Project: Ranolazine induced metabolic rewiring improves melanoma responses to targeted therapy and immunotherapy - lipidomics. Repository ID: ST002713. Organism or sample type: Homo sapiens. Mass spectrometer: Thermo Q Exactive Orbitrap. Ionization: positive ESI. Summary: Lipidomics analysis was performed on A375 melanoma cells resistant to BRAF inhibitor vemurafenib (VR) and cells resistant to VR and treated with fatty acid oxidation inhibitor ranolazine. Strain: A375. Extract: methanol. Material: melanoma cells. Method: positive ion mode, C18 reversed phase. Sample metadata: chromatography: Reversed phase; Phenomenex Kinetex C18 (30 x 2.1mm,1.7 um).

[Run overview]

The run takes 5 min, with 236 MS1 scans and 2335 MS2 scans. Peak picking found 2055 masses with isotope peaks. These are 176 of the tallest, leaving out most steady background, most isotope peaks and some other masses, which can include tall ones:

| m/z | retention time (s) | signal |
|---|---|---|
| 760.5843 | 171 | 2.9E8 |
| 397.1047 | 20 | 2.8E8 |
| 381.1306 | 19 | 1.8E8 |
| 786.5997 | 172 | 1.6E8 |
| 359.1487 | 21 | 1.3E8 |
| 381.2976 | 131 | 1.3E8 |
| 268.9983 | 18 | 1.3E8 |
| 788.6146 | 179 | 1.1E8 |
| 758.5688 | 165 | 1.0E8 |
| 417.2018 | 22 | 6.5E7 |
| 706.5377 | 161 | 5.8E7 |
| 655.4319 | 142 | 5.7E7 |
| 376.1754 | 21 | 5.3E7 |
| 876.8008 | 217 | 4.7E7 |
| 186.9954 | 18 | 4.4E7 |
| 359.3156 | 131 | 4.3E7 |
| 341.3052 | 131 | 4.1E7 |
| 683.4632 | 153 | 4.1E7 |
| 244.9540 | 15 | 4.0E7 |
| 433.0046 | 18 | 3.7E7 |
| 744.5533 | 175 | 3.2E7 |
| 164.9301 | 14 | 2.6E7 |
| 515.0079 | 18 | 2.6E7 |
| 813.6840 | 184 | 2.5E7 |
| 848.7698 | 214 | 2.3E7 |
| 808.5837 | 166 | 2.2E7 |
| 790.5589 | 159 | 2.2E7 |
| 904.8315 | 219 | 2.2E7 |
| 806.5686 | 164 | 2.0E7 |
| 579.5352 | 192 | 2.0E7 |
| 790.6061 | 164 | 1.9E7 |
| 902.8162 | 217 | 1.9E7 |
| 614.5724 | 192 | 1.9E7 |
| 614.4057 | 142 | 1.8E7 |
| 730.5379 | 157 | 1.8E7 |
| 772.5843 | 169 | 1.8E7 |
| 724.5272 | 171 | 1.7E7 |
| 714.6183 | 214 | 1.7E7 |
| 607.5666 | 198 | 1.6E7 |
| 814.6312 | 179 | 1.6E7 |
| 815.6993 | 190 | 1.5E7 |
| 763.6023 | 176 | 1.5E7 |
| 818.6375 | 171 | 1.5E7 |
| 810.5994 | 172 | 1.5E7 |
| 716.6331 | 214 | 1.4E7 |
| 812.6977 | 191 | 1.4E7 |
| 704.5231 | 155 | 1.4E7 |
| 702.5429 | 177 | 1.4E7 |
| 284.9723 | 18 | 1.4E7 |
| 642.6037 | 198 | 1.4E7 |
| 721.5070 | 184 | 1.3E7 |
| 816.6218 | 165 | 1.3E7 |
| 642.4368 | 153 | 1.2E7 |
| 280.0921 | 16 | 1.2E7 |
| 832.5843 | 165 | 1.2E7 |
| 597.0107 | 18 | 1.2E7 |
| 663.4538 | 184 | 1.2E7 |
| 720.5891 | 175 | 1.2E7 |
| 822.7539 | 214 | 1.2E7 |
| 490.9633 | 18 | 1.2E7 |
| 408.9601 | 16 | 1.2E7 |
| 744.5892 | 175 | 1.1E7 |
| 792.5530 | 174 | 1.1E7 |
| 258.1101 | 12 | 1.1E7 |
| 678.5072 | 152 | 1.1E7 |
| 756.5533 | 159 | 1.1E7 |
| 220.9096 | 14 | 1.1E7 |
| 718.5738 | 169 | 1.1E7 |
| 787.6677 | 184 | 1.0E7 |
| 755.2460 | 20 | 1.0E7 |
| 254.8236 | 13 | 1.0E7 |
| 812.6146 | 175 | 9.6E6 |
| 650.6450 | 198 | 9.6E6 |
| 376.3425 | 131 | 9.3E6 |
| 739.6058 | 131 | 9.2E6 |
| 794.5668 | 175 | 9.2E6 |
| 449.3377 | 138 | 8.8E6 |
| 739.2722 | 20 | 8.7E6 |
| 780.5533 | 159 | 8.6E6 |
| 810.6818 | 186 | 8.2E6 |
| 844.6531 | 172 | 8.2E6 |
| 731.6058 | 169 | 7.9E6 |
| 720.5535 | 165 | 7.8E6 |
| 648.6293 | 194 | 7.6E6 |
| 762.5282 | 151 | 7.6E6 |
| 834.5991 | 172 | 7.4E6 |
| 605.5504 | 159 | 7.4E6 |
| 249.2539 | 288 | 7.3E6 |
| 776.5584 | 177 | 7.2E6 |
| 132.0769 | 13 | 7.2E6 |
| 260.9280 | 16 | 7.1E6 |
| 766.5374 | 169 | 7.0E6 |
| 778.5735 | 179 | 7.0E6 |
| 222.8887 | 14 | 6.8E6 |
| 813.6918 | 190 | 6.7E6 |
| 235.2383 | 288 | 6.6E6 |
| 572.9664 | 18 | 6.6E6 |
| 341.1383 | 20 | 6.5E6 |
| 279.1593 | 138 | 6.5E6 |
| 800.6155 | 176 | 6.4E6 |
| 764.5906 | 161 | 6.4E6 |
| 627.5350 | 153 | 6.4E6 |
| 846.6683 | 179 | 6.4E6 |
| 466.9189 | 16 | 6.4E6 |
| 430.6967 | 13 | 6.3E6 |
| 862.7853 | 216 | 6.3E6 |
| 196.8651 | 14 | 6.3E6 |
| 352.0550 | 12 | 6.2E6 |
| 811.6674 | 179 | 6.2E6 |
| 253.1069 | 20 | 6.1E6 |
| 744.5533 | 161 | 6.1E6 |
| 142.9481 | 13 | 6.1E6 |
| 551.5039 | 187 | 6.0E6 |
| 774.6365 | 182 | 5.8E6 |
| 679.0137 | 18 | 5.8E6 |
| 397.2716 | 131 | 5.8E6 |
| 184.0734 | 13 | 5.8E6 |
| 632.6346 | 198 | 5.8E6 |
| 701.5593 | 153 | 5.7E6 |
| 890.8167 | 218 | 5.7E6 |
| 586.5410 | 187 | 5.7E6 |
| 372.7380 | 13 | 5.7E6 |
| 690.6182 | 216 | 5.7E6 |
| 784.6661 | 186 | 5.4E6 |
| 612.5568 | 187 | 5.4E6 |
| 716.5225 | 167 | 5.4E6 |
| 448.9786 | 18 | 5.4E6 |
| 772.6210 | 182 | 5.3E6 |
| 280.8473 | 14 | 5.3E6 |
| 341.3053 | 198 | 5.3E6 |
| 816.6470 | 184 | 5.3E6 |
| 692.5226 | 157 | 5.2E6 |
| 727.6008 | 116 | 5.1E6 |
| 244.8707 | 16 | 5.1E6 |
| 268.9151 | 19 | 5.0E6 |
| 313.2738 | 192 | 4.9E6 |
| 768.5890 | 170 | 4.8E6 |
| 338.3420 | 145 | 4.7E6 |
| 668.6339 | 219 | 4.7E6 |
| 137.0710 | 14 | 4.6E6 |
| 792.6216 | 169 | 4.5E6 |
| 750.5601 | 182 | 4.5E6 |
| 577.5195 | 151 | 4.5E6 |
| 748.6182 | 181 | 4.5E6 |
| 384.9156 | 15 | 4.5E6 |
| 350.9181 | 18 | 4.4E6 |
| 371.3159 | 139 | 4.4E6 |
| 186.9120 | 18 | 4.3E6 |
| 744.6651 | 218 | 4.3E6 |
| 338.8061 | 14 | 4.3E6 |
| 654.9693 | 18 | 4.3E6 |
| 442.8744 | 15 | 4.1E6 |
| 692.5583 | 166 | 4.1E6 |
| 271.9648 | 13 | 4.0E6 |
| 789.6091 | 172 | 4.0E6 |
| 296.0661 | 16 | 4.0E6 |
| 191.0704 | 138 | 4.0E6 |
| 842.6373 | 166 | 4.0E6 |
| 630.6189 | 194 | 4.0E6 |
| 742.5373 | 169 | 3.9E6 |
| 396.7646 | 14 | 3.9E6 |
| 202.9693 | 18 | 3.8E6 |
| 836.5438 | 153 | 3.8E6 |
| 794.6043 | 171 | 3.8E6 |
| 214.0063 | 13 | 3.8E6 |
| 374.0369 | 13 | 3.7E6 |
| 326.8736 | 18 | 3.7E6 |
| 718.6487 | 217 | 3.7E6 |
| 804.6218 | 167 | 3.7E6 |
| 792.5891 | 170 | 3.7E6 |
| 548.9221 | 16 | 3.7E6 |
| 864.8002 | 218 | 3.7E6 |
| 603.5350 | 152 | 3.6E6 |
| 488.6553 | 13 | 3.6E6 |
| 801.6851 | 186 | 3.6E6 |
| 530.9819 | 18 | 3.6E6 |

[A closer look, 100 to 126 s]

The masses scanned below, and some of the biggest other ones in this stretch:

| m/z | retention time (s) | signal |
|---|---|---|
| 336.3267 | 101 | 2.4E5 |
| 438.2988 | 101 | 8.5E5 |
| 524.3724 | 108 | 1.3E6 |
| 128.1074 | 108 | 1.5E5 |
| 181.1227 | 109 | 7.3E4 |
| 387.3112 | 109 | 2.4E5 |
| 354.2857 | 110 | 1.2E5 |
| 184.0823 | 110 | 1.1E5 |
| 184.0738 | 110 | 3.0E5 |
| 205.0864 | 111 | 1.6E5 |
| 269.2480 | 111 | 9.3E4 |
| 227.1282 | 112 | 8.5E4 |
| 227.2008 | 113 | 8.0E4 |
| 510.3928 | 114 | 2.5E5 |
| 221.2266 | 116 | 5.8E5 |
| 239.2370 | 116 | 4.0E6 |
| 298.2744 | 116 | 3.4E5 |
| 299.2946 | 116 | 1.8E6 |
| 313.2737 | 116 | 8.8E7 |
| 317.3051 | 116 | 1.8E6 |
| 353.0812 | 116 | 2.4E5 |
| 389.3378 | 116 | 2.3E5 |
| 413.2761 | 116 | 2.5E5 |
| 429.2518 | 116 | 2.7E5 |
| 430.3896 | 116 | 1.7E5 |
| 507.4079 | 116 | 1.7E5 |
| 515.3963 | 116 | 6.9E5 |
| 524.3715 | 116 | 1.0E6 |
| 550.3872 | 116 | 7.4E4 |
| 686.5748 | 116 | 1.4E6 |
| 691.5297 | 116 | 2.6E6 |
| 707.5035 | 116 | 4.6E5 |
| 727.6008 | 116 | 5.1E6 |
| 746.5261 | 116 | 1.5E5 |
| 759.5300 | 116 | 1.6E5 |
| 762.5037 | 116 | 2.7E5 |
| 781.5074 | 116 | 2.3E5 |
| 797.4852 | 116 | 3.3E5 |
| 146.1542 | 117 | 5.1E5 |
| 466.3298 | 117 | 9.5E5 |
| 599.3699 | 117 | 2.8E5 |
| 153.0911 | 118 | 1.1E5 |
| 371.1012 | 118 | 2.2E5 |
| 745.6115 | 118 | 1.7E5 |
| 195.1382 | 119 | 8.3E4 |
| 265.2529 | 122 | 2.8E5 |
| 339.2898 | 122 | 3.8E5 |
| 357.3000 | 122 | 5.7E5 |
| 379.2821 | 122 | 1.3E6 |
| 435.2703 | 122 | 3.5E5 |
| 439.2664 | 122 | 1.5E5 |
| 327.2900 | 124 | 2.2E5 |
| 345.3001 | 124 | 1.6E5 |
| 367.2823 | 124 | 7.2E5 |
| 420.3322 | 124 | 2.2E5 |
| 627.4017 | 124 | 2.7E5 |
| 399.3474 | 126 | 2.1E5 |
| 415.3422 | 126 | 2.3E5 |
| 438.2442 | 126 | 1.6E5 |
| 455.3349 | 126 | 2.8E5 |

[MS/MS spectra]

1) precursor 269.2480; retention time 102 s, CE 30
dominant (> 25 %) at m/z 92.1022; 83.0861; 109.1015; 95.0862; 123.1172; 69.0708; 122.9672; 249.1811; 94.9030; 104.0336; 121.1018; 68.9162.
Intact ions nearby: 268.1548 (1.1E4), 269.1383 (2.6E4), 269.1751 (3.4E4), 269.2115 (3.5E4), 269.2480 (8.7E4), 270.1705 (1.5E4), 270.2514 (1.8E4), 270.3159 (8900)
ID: Best ion formula, uncertain: C17H33O2+. The spectrum may be mixed.
Candidates for C17H32O2 [M+H]+, with the chance of each:
- 0.16 9Z-Pentadecenyl acetate, CCCCCC=CCCCCCCCCOC(C)=O
- 0.10 10Z-Pentadecenyl acetate, CCCCC=CCCCCCCCCCOC(C)=O
- 0.03 12Z-Pentadecenyl acetate, CCC=CCCCCCCCCCCCOC(C)=O
- 0.71 not listed
Fragment ions:
- 69.0708: C5H9+
- 83.0861: C6H11+
- 95.0862: C7H11+
- 109.1015: C8H13+
- 121.1018: C9H13+
- 123.1172: C9H15+

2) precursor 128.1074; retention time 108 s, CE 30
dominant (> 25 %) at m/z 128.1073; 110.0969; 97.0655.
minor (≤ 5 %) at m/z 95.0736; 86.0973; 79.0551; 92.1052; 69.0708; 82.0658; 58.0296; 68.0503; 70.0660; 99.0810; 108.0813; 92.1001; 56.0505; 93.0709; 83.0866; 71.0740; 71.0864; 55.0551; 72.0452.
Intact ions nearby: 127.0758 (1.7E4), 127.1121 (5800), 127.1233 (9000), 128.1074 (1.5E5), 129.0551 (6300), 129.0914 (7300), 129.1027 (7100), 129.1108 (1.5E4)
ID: Composition C7H14NO+; not identified further.
Fragment ions:
- 79.0551: C6H7+
- 86.0973: C5H12N+ loss of C2H2O
- 97.0655: C6H9O+ loss of CH5N
- 110.0969: C7H12N+ loss of H2O
- 128.1073: precursor

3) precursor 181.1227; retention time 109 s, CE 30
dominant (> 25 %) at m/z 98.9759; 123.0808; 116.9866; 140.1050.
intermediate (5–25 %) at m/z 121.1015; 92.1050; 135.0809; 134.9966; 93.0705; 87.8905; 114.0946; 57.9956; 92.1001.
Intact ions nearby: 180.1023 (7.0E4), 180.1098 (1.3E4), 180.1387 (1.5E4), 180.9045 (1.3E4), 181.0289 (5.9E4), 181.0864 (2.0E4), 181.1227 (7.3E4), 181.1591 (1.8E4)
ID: Composition C11H17O2+; not identified further. This scan alone may not settle the call. Some main peaks are unassigned, so the spectrum may be mixed. The spectrum may be mixed.

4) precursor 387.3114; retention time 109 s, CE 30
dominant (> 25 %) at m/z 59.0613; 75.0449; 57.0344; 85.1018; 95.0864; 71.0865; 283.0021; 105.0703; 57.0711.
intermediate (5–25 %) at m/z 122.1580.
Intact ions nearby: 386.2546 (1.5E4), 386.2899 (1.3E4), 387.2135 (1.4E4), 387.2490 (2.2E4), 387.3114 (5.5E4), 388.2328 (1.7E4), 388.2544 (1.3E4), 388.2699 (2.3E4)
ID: By mass alone: 105.0703 C8H9+, 95.0864 C7H11+, 85.1018 C6H13+, 75.0449 C3H7O2+, 71.0865 C5H11+, 59.0613 C2H7N2+, 57.0344 C3H5O+. The spectrum may be mixed.

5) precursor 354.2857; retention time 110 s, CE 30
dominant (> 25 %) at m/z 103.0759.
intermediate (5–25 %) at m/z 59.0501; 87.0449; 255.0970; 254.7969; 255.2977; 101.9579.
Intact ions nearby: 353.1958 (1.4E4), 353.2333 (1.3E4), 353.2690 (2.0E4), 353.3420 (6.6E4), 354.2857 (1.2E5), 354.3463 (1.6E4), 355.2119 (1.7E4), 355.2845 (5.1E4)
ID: Likely formula C17H36O6 ([M+NH4]+, ion C17H40NO6+).
Candidates for C17H36O6 [M+NH4]+, with the chance of each:
- 0.24 CCCCOCCOCCOCOCCOCCOCCCC
- 0.76 not listed
Fragment ions:
- 59.0501: C3H7O+
- 87.0449: C4H7O2+
- 103.0759: C5H11O2+

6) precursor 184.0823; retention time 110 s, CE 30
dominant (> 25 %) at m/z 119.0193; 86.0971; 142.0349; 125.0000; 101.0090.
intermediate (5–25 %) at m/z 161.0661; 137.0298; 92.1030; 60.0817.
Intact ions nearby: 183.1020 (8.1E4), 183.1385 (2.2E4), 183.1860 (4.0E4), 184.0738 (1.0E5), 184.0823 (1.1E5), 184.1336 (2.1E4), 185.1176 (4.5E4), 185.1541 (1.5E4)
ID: Neutral losses: C3H6 to 142.0349. The spectrum may be mixed.

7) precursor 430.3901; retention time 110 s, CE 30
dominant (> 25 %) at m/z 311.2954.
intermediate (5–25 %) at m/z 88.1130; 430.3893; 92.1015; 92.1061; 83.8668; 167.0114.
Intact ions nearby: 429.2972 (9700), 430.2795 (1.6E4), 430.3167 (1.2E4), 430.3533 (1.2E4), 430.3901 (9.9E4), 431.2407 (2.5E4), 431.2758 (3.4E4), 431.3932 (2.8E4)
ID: Best ion formula, uncertain: C25H52NO4+. This scan alone may not settle the call.
Fragment ions:
- 88.1130: C5H14N+
- 311.2954: C20H39O2+
- 430.3893: precursor

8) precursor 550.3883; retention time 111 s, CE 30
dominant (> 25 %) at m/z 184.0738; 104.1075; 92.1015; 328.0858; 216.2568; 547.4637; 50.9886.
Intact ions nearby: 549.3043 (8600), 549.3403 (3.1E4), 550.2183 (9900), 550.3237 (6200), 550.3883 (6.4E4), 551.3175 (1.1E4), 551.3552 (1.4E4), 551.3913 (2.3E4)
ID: lysophosphatidylcholine; LPC 20:1; C28H56NO7P; [M+H]+.
Fragment ions:
- 104.1075: C5H14NO+
- 184.0738: C5H15NO4P+

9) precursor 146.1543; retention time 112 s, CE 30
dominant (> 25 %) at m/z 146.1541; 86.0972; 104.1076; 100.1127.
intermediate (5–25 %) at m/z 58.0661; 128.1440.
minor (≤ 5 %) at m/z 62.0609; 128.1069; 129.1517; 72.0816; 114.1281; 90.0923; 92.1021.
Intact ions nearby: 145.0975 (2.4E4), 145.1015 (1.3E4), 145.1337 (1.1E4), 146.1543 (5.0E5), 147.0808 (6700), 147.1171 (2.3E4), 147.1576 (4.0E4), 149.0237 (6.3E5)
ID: Likely formula C8H19NO ([M+H]+, ion C8H20NO+).
Candidates for C8H19NO [M+H]+, with the chance of each:
- 0.31 N-ethyl-N-propylpropan-1-amine oxide, CCC[N+]([O-])(CC)CCC
- 0.06 CCCC[N+](C)([O-])CCC (in silico)
- 0.63 not listed
Fragment ions:
- 58.0661: C3H8N+ loss of C5H12O
- 62.0609: C2H8NO+ loss of C6H12
- 86.0972: C5H12N+ loss of C3H8O
- 100.1127: C6H14N+ loss of C2H6O
- 104.1076: C5H14NO+ loss of C3H6
- 128.1440: C8H18N+ loss of H2O
- 146.1541: precursor

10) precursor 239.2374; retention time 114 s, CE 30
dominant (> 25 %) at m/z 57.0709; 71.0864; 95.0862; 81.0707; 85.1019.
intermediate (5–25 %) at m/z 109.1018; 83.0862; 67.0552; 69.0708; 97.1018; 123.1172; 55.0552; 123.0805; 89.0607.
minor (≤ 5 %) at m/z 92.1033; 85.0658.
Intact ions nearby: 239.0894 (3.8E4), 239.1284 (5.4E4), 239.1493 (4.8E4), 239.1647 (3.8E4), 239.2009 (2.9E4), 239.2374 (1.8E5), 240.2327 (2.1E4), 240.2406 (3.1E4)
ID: Composition C16H31O+; not identified further.
Fragment ions:
- 55.0552: C4H7+
- 57.0709: C4H9+
- 67.0552: C5H7+
- 69.0708: C5H9+
- 71.0864: C5H11+
- 81.0707: C6H9+
- 83.0862: C6H11+
- 85.1019: C6H13+
- 95.0862: C7H11+
- 97.1018: C7H13+
- 109.1018: C8H13+
- 123.1172: C9H15+

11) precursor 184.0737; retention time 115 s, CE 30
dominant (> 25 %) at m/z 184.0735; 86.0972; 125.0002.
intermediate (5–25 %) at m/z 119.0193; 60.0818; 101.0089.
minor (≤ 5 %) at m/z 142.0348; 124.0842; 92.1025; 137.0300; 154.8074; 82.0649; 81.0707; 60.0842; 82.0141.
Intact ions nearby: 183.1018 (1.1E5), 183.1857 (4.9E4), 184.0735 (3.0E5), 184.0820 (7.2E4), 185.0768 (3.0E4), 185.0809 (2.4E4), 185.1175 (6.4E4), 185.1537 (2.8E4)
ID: Composition C5H15NO4P+; not identified further.
Fragment ions:
- 60.0818: C3H10N+
- 82.0649: C5H8N+
- 86.0972: C5H12N+ loss of H3PO4
- 125.0002: C2H6O4P+ loss of C3H9N
- 184.0735: precursor

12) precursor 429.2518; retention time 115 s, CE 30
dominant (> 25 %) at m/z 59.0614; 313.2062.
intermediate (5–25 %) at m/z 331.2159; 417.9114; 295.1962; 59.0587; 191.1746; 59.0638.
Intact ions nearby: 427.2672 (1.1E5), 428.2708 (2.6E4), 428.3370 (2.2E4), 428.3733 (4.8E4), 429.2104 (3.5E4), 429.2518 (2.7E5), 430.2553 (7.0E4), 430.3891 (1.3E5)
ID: Ranked ion formulas (unconfirmed): C21H38N2O5P+, score 0.08. By mass alone: 59.0614 C2H7N2+.

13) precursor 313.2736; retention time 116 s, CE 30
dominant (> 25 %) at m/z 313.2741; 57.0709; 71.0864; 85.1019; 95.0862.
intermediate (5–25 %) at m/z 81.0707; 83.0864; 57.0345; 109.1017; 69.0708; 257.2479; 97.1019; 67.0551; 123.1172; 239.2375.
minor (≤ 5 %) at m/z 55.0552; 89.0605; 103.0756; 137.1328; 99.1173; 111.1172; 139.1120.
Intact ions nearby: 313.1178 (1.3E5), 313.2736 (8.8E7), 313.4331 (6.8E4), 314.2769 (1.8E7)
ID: Composition C19H37O3+; not identified further.
Fragment ions:
- 55.0552: C4H7+
- 57.0345: C3H5O+
- 57.0709: C4H9+
- 67.0551: C5H7+
- 69.0708: C5H9+
- 71.0864: C5H11+
- 81.0707: C6H9+
- 83.0864: C6H11+
- 85.1019: C6H13+
- 95.0862: C7H11+
- 97.1019: C7H13+
- 99.1173: C7H15+
- 103.0756: C5H11O2+
- 109.1017: C8H13+
- 111.1172: C8H15+
- 123.1172: C9H15+
- 137.1328: C10H17+
- 239.2375: C16H31O+ loss of C3H6O2
- 313.2741: precursor

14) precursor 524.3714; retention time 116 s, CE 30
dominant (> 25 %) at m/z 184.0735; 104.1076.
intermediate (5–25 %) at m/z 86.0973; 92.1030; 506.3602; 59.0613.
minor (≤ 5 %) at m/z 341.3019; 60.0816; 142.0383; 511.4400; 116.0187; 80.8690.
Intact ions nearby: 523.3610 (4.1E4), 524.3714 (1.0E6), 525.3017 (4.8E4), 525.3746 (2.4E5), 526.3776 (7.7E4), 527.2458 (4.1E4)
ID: LPC 18:0, C26H54NO7P, [M+H]+; lysophosphatidylcholine by its class-specific fragments. The spectrum gives chain length, not branching or attachment site.
Fragment ions:
- 60.0816: C3H10N+
- 86.0973: C5H12N+
- 104.1076: C5H14NO+
- 184.0735: C5H15NO4P+

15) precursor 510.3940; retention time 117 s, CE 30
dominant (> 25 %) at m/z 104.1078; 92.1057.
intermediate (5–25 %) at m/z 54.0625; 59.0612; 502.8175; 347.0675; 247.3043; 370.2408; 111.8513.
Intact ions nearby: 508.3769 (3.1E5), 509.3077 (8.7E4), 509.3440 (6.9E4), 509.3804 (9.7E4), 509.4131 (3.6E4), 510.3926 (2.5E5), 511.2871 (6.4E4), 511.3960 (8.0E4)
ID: Composition C26H57NO6P+; not identified further. This scan alone may not settle the call. Some main peaks are unassigned, so the spectrum may be mixed.

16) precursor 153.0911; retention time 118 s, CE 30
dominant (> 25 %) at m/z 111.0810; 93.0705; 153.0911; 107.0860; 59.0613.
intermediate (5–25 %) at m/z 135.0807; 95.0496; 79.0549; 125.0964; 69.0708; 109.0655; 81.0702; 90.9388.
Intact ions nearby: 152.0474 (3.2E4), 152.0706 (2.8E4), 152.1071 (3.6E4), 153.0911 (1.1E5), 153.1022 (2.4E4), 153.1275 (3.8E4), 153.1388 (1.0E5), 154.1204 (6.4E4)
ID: Composition C9H13O2+; not identified further.
Fragment ions:
- 69.0708: C5H9+ loss of C4H4O2
- 79.0549: C6H7+ loss of C3H6O2
- 81.0702: C6H9+ loss of C3H4O2
- 93.0705: C7H9+ loss of C2H4O2
- 95.0496: C6H7O+ loss of C3H6O
- 107.0860: C8H11+ loss of CH2O2
- 109.0655: C7H9O+ loss of C2H4O
- 111.0810: C7H11O+ loss of C2H2O
- 125.0964: C8H13O+ loss of CO
- 135.0807: C9H11O+ loss of H2O
- 153.0911: precursor

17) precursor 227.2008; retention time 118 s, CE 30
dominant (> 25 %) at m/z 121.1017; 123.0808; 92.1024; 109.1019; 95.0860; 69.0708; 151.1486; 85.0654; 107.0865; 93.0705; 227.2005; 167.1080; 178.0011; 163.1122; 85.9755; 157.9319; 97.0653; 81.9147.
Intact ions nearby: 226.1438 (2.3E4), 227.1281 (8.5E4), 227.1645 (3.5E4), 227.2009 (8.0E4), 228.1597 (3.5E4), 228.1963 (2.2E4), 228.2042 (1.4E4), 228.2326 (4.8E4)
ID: Composition C14H27O2+; not identified further.
Fragment ions:
- 69.0708: C5H9+
- 85.0654: C5H9O+
- 93.0705: C7H9+
- 95.0860: C7H11+
- 97.0653: C6H9O+
- 107.0865: C8H11+
- 109.1019: C8H13+
- 121.1017: C9H13+
- 123.0808: C8H11O+
- 151.1486: C11H19+ loss of C3H8O2
- 227.2005: precursor

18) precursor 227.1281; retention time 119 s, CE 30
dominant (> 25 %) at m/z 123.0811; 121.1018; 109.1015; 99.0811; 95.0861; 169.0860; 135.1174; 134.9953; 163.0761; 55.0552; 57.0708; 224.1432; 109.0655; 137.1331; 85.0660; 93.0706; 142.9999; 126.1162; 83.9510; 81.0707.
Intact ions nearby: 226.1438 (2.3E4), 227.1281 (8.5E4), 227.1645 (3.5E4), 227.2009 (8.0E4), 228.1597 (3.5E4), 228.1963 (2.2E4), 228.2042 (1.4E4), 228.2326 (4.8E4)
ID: Likely formula C12H18O4 ([M+H]+, ion C12H19O4+).
Candidates for C12H18O4 [M+H]+, with the chance of each:
- 0.19 bis(prop-2-enyl) hexanedioate, C=CCOC(=O)CCCCC(=O)OCC=C
- 0.10 [(2E,6E)-8-acetyloxyocta-2,6-dienyl] acetate, CC(=O)OCC=CCCC=CCOC(C)=O
- 0.06 2-[(2E)-3,7-dimethylocta-2,6-dienoxy]-2-oxoacetic acid, CC(C)=CCCC(C)=CCOC(=O)C(=O)O
- 0.04 bis(2-methylprop-2-enyl) butanedioate, C=C(C)COC(=O)CCC(=O)OCC(=C)C
- 0.61 not listed
Fragment ions:
- 55.0552: C4H7+
- 57.0708: C4H9+
- 81.0707: C6H9+
- 85.0660: C5H9O+
- 93.0706: C7H9+
- 95.0861: C7H11+
- 99.0811: C6H11O+
- 109.0655: C7H9O+
- 109.1015: C8H13+
- 121.1018: C9H13+
- 123.0811: C8H11O+
- 135.1174: C10H15+ loss of C2H4O4
- 137.1331: C10H17+ loss of C2H2O4
- 163.0761: C10H11O2+
- 169.0860: C9H13O3+ loss of C3H6O

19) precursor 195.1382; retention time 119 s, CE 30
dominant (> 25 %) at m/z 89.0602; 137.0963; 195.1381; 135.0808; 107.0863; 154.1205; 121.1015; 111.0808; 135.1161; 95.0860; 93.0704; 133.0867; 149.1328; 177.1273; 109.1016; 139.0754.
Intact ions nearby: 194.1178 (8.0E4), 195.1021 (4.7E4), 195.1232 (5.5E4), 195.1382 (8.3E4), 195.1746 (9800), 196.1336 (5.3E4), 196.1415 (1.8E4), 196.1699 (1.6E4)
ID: Likely formula C12H18O2 ([M+H]+, ion C12H19O2+).
Candidates for C12H18O2 [M+H]+, with the chance of each:
- 0.12 C=C(C)C1CC=C(C)C(OC(C)=O)C1
- 0.88 not listed
Fragment ions:
- 93.0704: C7H9+
- 95.0860: C7H11+
- 107.0863: C8H11+ loss of C4H8O2
- 109.1016: C8H13+ loss of C4H6O2
- 111.0808: C7H11O+ loss of C5H8O
- 121.1015: C9H13+ loss of C3H6O2
- 135.0808: C9H11O+ loss of C3H8O
- 137.0963: C9H13O+ loss of C3H6O
- 139.0754: C8H11O2+ loss of C4H8
- 149.1328: C11H17+ loss of CH2O2
- 195.1381: precursor

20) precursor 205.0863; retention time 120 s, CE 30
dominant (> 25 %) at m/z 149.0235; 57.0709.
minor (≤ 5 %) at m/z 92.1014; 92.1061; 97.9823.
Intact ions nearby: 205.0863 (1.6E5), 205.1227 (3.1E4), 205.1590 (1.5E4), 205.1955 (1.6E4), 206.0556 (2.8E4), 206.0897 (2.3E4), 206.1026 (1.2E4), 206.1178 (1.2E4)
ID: Composition C12H13O3+; not identified further.
Fragment ions:
- 57.0709: C4H9+
- 149.0235: C8H5O3+ loss of C4H8

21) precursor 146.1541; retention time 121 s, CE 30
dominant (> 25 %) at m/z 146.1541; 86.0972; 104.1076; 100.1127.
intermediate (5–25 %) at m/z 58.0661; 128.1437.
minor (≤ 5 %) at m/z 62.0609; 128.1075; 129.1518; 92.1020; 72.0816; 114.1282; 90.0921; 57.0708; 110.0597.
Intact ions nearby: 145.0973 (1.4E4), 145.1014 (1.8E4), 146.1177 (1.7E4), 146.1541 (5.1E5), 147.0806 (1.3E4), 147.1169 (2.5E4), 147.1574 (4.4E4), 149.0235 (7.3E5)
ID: Likely formula C8H19NO ([M+H]+, ion C8H20NO+). Likely class: Organonitrogen compounds.
Candidates for C8H19NO [M+H]+, with the chance of each:
- 0.31 N-ethyl-N-propylpropan-1-amine oxide, CCC[N+]([O-])(CC)CCC
- 0.06 CCCC[N+](C)([O-])CCC (in silico)
- 0.63 not listed
Fragment ions:
- 58.0661: C3H8N+ loss of C5H12O
- 62.0609: C2H8NO+ loss of C6H12
- 72.0816: C4H10N+ loss of C4H10O
- 86.0972: C5H12N+ loss of C3H8O
- 100.1127: C6H14N+ loss of C2H6O
- 104.1076: C5H14NO+ loss of C3H6
- 114.1282: C7H16N+ loss of CH4O
- 128.1437: C8H18N+ loss of H2O
- 146.1541: precursor

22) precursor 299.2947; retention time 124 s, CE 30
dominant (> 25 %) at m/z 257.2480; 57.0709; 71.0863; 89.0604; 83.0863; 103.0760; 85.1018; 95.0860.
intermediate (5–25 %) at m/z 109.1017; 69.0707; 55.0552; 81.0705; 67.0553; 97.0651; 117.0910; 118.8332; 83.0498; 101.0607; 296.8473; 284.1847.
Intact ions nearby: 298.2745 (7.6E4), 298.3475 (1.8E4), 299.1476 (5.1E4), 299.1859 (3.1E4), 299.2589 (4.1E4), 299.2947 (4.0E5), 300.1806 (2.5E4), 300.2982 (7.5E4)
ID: Likely formula C19H38O2 ([M+H]+, ion C19H39O2+).
Fragment ions:
- 55.0552: C4H7+
- 57.0709: C4H9+
- 67.0553: C5H7+
- 69.0707: C5H9+
- 71.0863: C5H11+
- 81.0705: C6H9+
- 83.0498: C5H7O+
- 83.0863: C6H11+
- 85.1018: C6H13+
- 95.0860: C7H11+
- 97.0651: C6H9O+
- 101.0607: C5H9O2+
- 103.0760: C5H11O2+
- 109.1017: C8H13+
- 117.0910: C6H13O2+
- 257.2480: C16H33O2+ loss of C3H6

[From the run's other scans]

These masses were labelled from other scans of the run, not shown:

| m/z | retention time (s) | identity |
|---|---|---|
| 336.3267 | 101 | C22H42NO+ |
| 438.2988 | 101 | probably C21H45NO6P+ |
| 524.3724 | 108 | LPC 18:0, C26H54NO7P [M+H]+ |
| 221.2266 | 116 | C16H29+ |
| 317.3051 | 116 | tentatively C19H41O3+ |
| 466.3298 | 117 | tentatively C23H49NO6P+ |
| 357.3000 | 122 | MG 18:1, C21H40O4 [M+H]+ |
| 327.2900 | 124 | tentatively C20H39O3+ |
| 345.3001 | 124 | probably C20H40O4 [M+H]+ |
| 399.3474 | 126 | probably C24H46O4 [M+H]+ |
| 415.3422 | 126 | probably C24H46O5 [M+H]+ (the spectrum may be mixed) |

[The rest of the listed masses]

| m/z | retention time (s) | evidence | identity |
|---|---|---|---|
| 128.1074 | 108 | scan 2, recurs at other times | C7H14NO+ (perhaps background, or a peak's tail) |
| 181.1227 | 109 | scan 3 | probably C11H17O2+ (the spectrum may be mixed) |
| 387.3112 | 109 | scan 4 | unassigned |
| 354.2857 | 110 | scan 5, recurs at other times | probably C17H36O6 [M+NH4]+ (perhaps background, or a peak's tail) |
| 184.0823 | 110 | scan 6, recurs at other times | unassigned (perhaps background, or a peak's tail) |
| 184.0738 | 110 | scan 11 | C5H15NO4P+ |
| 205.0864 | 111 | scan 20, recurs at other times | C12H13O3+ (perhaps background, or a peak's tail) |
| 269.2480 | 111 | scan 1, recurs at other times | tentatively C17H33O2+ (the spectrum may be mixed) (perhaps background, or a peak's tail) |
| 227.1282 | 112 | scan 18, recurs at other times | probably C12H18O4 [M+H]+ (perhaps background, or a peak's tail) |
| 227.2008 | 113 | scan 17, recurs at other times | C14H27O2+ (perhaps background, or a peak's tail) |
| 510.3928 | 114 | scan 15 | probably C26H57NO6P+ (the spectrum may be mixed) |
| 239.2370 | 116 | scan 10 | C16H31O+ |
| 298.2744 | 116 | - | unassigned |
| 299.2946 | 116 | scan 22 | probably C19H38O2 [M+H]+ |
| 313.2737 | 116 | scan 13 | C19H37O3+ |
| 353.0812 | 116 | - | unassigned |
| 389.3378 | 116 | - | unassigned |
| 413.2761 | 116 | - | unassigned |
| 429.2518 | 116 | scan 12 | unassigned |
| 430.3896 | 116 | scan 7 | tentatively C25H52NO4+ |
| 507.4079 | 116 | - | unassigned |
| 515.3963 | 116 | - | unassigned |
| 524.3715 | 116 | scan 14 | LPC 18:0, C26H54NO7P [M+H]+ |
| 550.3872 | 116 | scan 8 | LPC 20:1, C28H56NO7P [M+H]+ |
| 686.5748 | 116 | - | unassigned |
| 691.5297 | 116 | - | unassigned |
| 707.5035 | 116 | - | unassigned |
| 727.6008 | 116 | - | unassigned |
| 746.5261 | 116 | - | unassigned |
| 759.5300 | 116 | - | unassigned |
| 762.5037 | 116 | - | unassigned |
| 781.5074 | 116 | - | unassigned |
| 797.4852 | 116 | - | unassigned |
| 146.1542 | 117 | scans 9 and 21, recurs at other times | probably C8H19NO [M+H]+ (perhaps background, or a peak's tail) |
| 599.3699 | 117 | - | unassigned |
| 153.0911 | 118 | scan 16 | C9H13O2+ |
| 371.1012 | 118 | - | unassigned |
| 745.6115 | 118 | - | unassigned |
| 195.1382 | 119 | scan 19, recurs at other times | probably C12H18O2 [M+H]+ (perhaps background, or a peak's tail) |
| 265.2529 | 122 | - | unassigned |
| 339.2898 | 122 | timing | probably [M+H-H2O]+ of the molecule that gives 357.3000 (MG 18:1) |
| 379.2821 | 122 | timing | probably [M+Na]+ of the molecule that gives 357.3000 (MG 18:1) |
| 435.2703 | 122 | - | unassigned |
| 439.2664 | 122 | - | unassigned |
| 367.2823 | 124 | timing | probably [M+Na]+ of the molecule that gives 345.3001 (C20H40O4) |
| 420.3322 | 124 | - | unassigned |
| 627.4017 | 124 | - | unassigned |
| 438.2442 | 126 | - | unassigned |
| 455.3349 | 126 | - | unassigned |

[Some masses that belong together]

- At 122 s, 3 masses probably come from one molecule, MG 18:1 (C21H40O4): 357.3000 [M+H]+, 379.2821 [M+Na]+ and 339.2898 [M+H-H2O]+.
- At 124 s, 2 masses probably come from one molecule, C20H40O4: 345.3001 [M+H]+ and 367.2823 [M+Na]+.